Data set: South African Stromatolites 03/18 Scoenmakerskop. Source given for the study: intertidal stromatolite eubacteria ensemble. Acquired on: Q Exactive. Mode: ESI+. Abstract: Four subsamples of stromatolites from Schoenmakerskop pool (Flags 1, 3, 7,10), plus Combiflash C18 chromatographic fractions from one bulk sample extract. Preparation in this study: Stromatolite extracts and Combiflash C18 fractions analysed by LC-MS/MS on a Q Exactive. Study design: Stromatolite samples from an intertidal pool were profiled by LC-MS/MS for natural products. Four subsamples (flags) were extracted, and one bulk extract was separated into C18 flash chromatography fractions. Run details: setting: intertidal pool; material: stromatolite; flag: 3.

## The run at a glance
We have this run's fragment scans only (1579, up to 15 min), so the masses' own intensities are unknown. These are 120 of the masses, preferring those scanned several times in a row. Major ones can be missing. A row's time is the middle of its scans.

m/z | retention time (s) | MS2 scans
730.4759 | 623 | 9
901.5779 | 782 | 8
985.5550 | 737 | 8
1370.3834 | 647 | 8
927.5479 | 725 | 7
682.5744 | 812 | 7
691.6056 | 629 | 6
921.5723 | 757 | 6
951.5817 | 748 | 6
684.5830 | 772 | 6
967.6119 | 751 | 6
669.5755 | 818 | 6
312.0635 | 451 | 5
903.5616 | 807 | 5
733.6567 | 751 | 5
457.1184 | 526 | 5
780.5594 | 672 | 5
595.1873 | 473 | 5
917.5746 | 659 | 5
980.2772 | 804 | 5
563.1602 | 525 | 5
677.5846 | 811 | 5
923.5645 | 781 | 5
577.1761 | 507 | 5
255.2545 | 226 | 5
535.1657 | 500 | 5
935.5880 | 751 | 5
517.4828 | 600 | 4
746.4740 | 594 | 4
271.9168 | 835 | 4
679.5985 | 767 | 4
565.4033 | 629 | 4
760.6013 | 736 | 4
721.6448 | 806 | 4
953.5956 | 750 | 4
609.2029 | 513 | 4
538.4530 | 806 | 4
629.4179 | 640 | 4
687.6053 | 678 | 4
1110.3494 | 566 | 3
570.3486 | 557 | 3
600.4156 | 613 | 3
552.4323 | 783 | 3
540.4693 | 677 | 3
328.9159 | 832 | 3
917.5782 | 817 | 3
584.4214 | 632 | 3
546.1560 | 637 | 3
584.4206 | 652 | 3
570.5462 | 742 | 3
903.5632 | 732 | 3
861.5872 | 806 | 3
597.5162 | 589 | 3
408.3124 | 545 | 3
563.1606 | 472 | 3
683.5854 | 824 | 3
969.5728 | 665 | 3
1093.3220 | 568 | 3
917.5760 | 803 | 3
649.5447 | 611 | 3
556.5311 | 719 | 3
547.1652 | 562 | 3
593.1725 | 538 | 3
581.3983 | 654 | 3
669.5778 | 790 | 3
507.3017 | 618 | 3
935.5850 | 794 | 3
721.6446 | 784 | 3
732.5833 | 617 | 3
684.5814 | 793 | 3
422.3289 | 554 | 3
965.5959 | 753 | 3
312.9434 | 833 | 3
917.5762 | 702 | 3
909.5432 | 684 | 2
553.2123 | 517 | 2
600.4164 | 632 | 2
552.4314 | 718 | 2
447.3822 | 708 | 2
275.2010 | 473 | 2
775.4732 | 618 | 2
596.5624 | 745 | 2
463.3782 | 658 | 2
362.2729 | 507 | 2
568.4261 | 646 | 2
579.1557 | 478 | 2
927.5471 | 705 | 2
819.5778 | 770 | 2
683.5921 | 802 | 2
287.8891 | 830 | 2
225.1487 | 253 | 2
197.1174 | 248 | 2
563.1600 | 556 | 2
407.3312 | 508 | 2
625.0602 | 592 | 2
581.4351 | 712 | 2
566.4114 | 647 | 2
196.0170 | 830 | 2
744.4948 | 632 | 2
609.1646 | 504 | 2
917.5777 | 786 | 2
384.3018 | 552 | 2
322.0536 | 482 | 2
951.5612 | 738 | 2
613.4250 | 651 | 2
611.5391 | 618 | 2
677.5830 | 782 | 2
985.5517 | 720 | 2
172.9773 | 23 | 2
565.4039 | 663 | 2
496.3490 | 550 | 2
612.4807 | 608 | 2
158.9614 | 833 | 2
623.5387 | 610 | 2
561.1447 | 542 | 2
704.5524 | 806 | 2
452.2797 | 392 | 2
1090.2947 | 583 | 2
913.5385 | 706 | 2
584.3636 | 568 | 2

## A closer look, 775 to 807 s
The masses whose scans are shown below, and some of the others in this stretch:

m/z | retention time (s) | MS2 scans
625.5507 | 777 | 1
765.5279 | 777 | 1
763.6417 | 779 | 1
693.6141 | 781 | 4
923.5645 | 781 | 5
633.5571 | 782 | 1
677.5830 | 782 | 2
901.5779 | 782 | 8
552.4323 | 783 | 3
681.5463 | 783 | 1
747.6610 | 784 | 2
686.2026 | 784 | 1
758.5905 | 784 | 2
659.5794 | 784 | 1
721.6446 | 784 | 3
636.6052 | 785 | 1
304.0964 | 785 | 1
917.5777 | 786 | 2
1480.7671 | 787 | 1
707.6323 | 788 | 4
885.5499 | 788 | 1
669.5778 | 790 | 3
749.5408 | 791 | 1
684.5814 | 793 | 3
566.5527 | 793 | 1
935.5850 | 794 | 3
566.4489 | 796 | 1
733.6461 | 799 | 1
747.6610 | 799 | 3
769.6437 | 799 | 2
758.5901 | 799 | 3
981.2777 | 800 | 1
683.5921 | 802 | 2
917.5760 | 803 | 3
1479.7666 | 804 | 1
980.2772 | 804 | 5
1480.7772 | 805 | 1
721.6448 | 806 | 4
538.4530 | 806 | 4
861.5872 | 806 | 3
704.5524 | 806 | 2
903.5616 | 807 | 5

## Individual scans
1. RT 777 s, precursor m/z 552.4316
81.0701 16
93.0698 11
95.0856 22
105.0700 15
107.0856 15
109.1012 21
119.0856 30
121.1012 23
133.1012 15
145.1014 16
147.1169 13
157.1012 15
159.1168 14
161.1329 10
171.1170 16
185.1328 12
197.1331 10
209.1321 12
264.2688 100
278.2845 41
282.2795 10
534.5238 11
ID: Small ions: 171.1170 C13H15+, 161.1329 C12H17+, 159.1168 C12H15+, 157.1012 C12H13+, 147.1169 C11H15+, 145.1014 C11H13+, 133.1012 C10H13+, 121.1012 C9H13+, 119.0856 C9H11+, 109.1012 C8H13+, 107.0856 C8H11+, 105.0700 C8H9+, 95.0856 C7H11+, 93.0698 C7H9+, 81.0701 C6H9+.

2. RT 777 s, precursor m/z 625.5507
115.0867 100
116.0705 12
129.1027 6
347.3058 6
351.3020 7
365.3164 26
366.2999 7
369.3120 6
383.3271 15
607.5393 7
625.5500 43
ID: Ion C37H73N2O5+, likely [M+H]+ of C37H72N2O5; structure open. Class: Carboxylic acids and derivatives.
Assigned peaks:
  625.5500: C37H73N2O5+ precursor
  607.5393: C37H71N2O4+ (loss of H2O)
  383.3271: C22H43N2O3+
  369.3120: C21H41N2O3+
  366.2999: C22H40NO3+
  365.3164: C22H41N2O2+
  351.3020: C21H39N2O2+
  129.1027: C6H13N2O+
  116.0705: C5H10NO2+
  115.0867: C5H11N2O+
Possible structures for C37H72N2O5 [M+H]+ (probability):
  Ornithine-containing lipid, CC(C)CCCCCCCCCCCC(=O)OC(CCCCCCCCCCCC(C)C)CC(=O)NC(CCCN)C(=O)O (0.14)
  CCCCCCCCCCCCCCCC(=O)OC(CCCCCCCC)CCCCCCC(=O)NC(CCCN)C(=O)O (0.04)
  not listed (0.82)

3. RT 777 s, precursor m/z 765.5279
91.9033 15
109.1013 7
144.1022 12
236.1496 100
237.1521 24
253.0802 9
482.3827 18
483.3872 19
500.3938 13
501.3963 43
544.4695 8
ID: Small ions: 144.1022 C7H14NO2+, 109.1013 C8H13+.

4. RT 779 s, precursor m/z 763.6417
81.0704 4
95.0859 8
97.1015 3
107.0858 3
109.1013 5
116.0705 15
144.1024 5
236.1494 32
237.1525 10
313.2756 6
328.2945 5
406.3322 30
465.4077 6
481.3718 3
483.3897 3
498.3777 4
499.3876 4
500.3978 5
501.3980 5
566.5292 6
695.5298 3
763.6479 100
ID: Small ions: 144.1024 C7H14NO2+, 116.0705 C5H10NO2+, 109.1013 C8H13+, 107.0858 C8H11+, 97.1015 C7H13+, 95.0859 C7H11+, 81.0704 C6H9+.

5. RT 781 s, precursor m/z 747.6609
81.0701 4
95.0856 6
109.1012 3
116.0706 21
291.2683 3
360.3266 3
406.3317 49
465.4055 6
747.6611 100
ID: Small ions: 116.0706 C5H10NO2+, 109.1012 C8H13+, 95.0856 C7H11+, 81.0701 C6H9+. Formula candidates: C46H87N2O5+ 0.30.

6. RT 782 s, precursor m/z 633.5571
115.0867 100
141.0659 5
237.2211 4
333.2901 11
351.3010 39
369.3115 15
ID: Ion C39H73N2O4+, likely [M+H]+ of C39H72N2O4; structure open. Class: Carboxylic acids and derivatives.
Assigned peaks:
  369.3115: C21H41N2O3+
  351.3010: C21H39N2O2+
  333.2901: C21H37N2O+
  237.2211: C16H29O+
  141.0659: C6H9N2O2+
  115.0867: C5H11N2O+
Possible structures for C39H72N2O4 [M+H]+ (probability):
  CCCCCCCCC=CCCCCCCCC(=O)OC(CCCCCCCCCCCCC)CC(=O)NC1CCCNC1=O (in silico) (0.21)
  not listed (0.79)

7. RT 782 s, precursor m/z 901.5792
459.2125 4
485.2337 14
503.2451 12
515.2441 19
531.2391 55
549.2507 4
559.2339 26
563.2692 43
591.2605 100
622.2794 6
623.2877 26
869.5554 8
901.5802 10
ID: Ion C56H77N4O6+, likely [M+H]+ of C56H76N4O6; structure open. Class: Tetrapyrroles and derivatives.
Assigned peaks:
  901.5802: C56H77N4O6+ precursor
  869.5554: C55H73N4O5+ (loss of CH4O)
  623.2877: C36H39N4O6+
  591.2605: C35H35N4O5+
  563.2692: C36H37NO5+•
  559.2339: C34H31N4O4+
  549.2507: C33H33N4O4+
  531.2391: C33H31N4O3+
  459.2125: C36H27+

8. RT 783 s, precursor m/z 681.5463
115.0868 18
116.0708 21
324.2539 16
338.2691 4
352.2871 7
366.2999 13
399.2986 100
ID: Small ions: 116.0708 C5H10NO2+, 115.0868 C5H11N2O+.

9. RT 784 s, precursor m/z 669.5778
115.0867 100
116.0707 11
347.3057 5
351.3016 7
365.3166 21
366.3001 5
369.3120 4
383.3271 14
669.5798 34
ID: Ion C39H77N2O6+, likely [M+H]+ of C39H76N2O6; structure open. Class: Carboxylic acids and derivatives.
Assigned peaks:
  669.5798: C39H77N2O6+ precursor
  383.3271: C22H43N2O3+
  369.3120: C21H41N2O3+
  366.3001: C22H40NO3+
  365.3166: C22H41N2O2+
  351.3016: C21H39N2O2+
  347.3057: C22H39N2O+
  116.0707: C5H10NO2+
  115.0867: C5H11N2O+
Possible structures for C39H76N2O6 [M+H]+ (probability):
  CCCCCCCCCCCCCCCC(CC(=O)NC(CCCN)C(=O)O)OC(=O)CC(O)CCCCCCCCCCCCC (in silico) (0.06)
  CC(C)CCCCCCCCCCCC(O)CC(=O)OC(CCCCCCCCCCCC(C)C)CC(=O)NC(CCCN)C(=O)O (in silico) (0.04)
  not listed (0.90)

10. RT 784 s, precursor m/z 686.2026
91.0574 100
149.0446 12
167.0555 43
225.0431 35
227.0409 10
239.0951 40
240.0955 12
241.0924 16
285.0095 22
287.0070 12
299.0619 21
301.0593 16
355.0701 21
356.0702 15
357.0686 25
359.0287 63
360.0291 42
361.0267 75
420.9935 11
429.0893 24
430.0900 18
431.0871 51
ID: Unassigned.

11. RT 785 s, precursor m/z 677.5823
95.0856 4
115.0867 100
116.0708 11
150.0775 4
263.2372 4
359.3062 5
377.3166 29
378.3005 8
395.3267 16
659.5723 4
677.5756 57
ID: Formula candidates: C41H77N2O5+ 0.57. If right, neutral C41H76N2O5, [M+H]+. Under C41H77N2O5+: fragments: 659.5723 C41H75N2O4+, 395.3267 C23H43N2O3+, 378.3005 C23H40NO3+, 377.3166 C23H41N2O2+, 359.3062 C23H39N2O+, 263.2372 C18H31O+, 116.0708 C5H10NO2+, 115.0867 C5H11N2O+, 95.0856 C7H11+.

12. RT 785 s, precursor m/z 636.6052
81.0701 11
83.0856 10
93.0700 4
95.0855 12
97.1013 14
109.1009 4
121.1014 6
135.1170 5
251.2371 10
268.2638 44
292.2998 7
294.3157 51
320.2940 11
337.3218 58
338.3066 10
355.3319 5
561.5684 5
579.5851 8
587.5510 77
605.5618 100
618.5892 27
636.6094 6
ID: Losses from the precursor: CH5N to 605.5618. Small ions: 135.1170 C10H15+, 121.1014 C9H13+, 97.1013 C7H13+, 95.0855 C7H11+, 83.0856 C6H11+, 81.0701 C6H9+. Formula candidates: C39H78N3O3+ 0.19.

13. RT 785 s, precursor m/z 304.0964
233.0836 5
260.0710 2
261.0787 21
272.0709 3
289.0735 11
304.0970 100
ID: Ion C19H14NO3+, likely [M+H]+ of C19H13NO3; structure open.
Assigned peaks:
  304.0970: C19H14NO3+ precursor
  289.0735: C18H11NO3+•
  272.0709: C18H10NO2+ (loss of CH4O)
  261.0787: C17H11NO2+•
  260.0710: C17H10NO2+ (loss of C2H4O)
  233.0836: C16H11NO+•
Possible structures for C19H13NO3 [M+H]+ (probability):
  8-(1H-indol-3-yl)-2-methoxynaphthalene-1,4-dione, COC1=CC(=O)c2cccc(-c3c[nH]c4ccccc34)c2C1=O (0.30)
  not listed (0.70)

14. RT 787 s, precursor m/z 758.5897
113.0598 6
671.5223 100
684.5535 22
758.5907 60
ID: Ion formula probably C44H81NNaO7+. Another ion of the same compound would help confirm this.
Assigned peaks:
  758.5907: C44H81NNaO7+ precursor
  113.0598: C6H9O2+

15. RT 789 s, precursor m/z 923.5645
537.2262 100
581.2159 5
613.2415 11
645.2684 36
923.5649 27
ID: Ion C56H76N4NaO6+, likely [M+Na]+ of C56H76N4O6; structure open. Class: Tetrapyrroles and derivatives. Another ion of the same compound would help confirm this.
Assigned peaks:
  923.5649: C56H76N4NaO6+ precursor
  613.2415: C35H34N4NaO5+
  581.2159: C34H30N4NaO4+

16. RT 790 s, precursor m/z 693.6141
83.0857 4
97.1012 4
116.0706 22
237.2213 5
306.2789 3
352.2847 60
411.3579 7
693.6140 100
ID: Ion C42H81N2O5+, likely [M+H]+ of C42H80N2O5; structure open. Class: Carboxylic acids and derivatives. A better scan would help confirm this.
Assigned peaks:
  693.6140: C42H81N2O5+ precursor
  411.3579: C24H47N2O3+
  352.2847: C21H38NO3+
  306.2789: C20H36NO+
  237.2213: C16H29O+
  116.0706: C5H10NO2+
  97.1012: C7H13+
  83.0857: C6H11+
Possible structures for C42H80N2O5 [M+H]+ (probability):
  CCCCCCCCC=CCCCCCCCC(=O)OC(CCCCCCCCCC)CCCCCCCC(=O)NC(CCCN)C(=O)O (0.12)
  CCCCCCCCC=CCCCCCCCC(=O)OC(CCCCCCCCCCCCCCCC)CC(=O)NC(CCCN)C(=O)O (in silico) (0.05)
  CCCCCCCCCCCCCCCC(CC(=O)NC(CCCN)C(=O)O)OC(=O)CCCCCCCCCC1CC1CCCCCC (0.04)
  not listed (0.79)

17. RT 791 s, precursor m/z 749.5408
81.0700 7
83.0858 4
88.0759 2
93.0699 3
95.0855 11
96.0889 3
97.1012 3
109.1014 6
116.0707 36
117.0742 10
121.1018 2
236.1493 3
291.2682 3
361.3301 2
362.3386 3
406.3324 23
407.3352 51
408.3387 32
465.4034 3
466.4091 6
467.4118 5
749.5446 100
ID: Small ions: 116.0707 C5H10NO2+, 109.1014 C8H13+, 97.1012 C7H13+, 95.0855 C7H11+, 93.0699 C7H9+, 83.0858 C6H11+, 81.0700 C6H9+.

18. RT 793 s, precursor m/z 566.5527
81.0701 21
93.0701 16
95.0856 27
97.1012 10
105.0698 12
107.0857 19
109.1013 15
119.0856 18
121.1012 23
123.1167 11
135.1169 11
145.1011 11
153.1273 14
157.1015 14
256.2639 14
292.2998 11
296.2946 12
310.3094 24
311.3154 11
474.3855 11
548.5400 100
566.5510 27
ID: Ion formula probably C36H72NO3+.
Assigned peaks:
  566.5510: C36H72NO3+ precursor
  548.5400: C36H70NO2+ (loss of H2O)
  310.3094: C20H40NO+
  296.2946: C19H38NO+
  292.2998: C20H38N+
  256.2639: C16H34NO+
  157.1015: C12H13+
  153.1273: C10H17O+
  145.1011: C11H13+
  135.1169: C10H15+
  123.1167: C9H15+
  121.1012: C9H13+
  119.0856: C9H11+
  109.1013: C8H13+
  107.0857: C8H11+
  105.0698: C8H9+
  97.1012: C7H13+
  95.0856: C7H11+
  93.0701: C7H9+
  81.0701: C6H9+

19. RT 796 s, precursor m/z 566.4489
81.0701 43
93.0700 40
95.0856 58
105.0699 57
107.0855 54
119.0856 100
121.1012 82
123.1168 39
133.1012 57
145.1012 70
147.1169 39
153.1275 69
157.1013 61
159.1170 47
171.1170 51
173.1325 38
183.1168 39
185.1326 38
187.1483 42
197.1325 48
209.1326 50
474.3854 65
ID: Small ions: 173.1325 C13H17+, 171.1170 C13H15+, 159.1170 C12H15+, 157.1013 C12H13+, 147.1169 C11H15+, 145.1012 C11H13+, 133.1012 C10H13+, 123.1168 C9H15+, 121.1012 C9H13+, 119.0856 C9H11+, 107.0855 C8H11+, 105.0699 C8H9+, 95.0856 C7H11+, 93.0700 C7H9+, 81.0701 C6H9+.

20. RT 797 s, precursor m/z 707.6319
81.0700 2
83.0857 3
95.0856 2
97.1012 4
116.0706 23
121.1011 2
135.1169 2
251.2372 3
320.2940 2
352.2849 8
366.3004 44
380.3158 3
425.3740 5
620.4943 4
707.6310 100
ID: Small ions: 121.1011 C9H13+, 116.0706 C5H10NO2+, 97.1012 C7H13+, 95.0856 C7H11+, 83.0857 C6H11+, 81.0700 C6H9+. Formula candidates: C43H83N2O5+ 0.30.

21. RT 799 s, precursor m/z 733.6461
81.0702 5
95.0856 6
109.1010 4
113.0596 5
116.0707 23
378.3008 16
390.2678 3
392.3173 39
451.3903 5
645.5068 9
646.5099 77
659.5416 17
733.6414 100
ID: Small ions: 116.0707 C5H10NO2+, 95.0856 C7H11+, 81.0702 C6H9+.

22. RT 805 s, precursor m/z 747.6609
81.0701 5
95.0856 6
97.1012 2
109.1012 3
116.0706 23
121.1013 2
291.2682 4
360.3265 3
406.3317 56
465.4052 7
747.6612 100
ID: Small ions: 116.0706 C5H10NO2+, 109.1012 C8H13+, 95.0856 C7H11+, 81.0701 C6H9+. Formula candidates: C46H87N2O5+ 0.30.

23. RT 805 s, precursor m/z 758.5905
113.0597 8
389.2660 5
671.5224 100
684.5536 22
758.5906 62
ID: Ion formula probably C44H81NNaO7+. Another ion of the same compound would help confirm this.
Assigned peaks:
  758.5906: C44H81NNaO7+ precursor
  389.2660: C22H38NaO4+
  113.0597: C6H9O2+

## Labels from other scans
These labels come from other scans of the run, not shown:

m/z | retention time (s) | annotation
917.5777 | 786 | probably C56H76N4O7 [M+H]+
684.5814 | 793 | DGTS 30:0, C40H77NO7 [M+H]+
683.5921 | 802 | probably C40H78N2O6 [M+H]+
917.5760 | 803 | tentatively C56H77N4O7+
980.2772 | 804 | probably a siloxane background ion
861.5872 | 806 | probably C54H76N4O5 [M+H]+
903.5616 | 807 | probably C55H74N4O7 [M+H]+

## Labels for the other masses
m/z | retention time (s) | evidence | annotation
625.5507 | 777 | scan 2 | probably C37H72N2O5 [M+H]+
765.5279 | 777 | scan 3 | no label
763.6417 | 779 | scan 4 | no label
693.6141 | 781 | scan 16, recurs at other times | probably C42H80N2O5 [M+H]+ (perhaps background, or a peak's tail)
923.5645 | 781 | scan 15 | probably C56H76N4O6 [M+Na]+
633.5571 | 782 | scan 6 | probably C39H72N2O4 [M+H]+
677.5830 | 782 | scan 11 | no label
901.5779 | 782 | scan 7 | probably C56H76N4O6 [M+H]+
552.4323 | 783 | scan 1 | no label
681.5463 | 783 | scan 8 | no label
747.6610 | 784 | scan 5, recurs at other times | no label (perhaps background, or a peak's tail)
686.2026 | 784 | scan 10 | no label
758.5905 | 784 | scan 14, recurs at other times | tentatively C44H81NNaO7+ (perhaps background, or a peak's tail)
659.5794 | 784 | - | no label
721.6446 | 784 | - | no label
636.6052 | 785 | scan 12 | no label
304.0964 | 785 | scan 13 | probably C19H13NO3 [M+H]+
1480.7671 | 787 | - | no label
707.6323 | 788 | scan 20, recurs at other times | no label (perhaps background, or a peak's tail)
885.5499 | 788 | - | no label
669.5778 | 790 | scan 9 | probably C39H76N2O6 [M+H]+
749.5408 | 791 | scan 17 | no label
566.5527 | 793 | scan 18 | tentatively C36H72NO3+
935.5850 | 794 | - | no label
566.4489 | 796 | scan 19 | no label
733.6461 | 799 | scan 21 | no label
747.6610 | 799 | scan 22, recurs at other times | no label (perhaps background, or a peak's tail)
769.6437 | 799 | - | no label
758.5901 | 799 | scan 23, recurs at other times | tentatively C44H81NNaO7+ (perhaps background, or a peak's tail)
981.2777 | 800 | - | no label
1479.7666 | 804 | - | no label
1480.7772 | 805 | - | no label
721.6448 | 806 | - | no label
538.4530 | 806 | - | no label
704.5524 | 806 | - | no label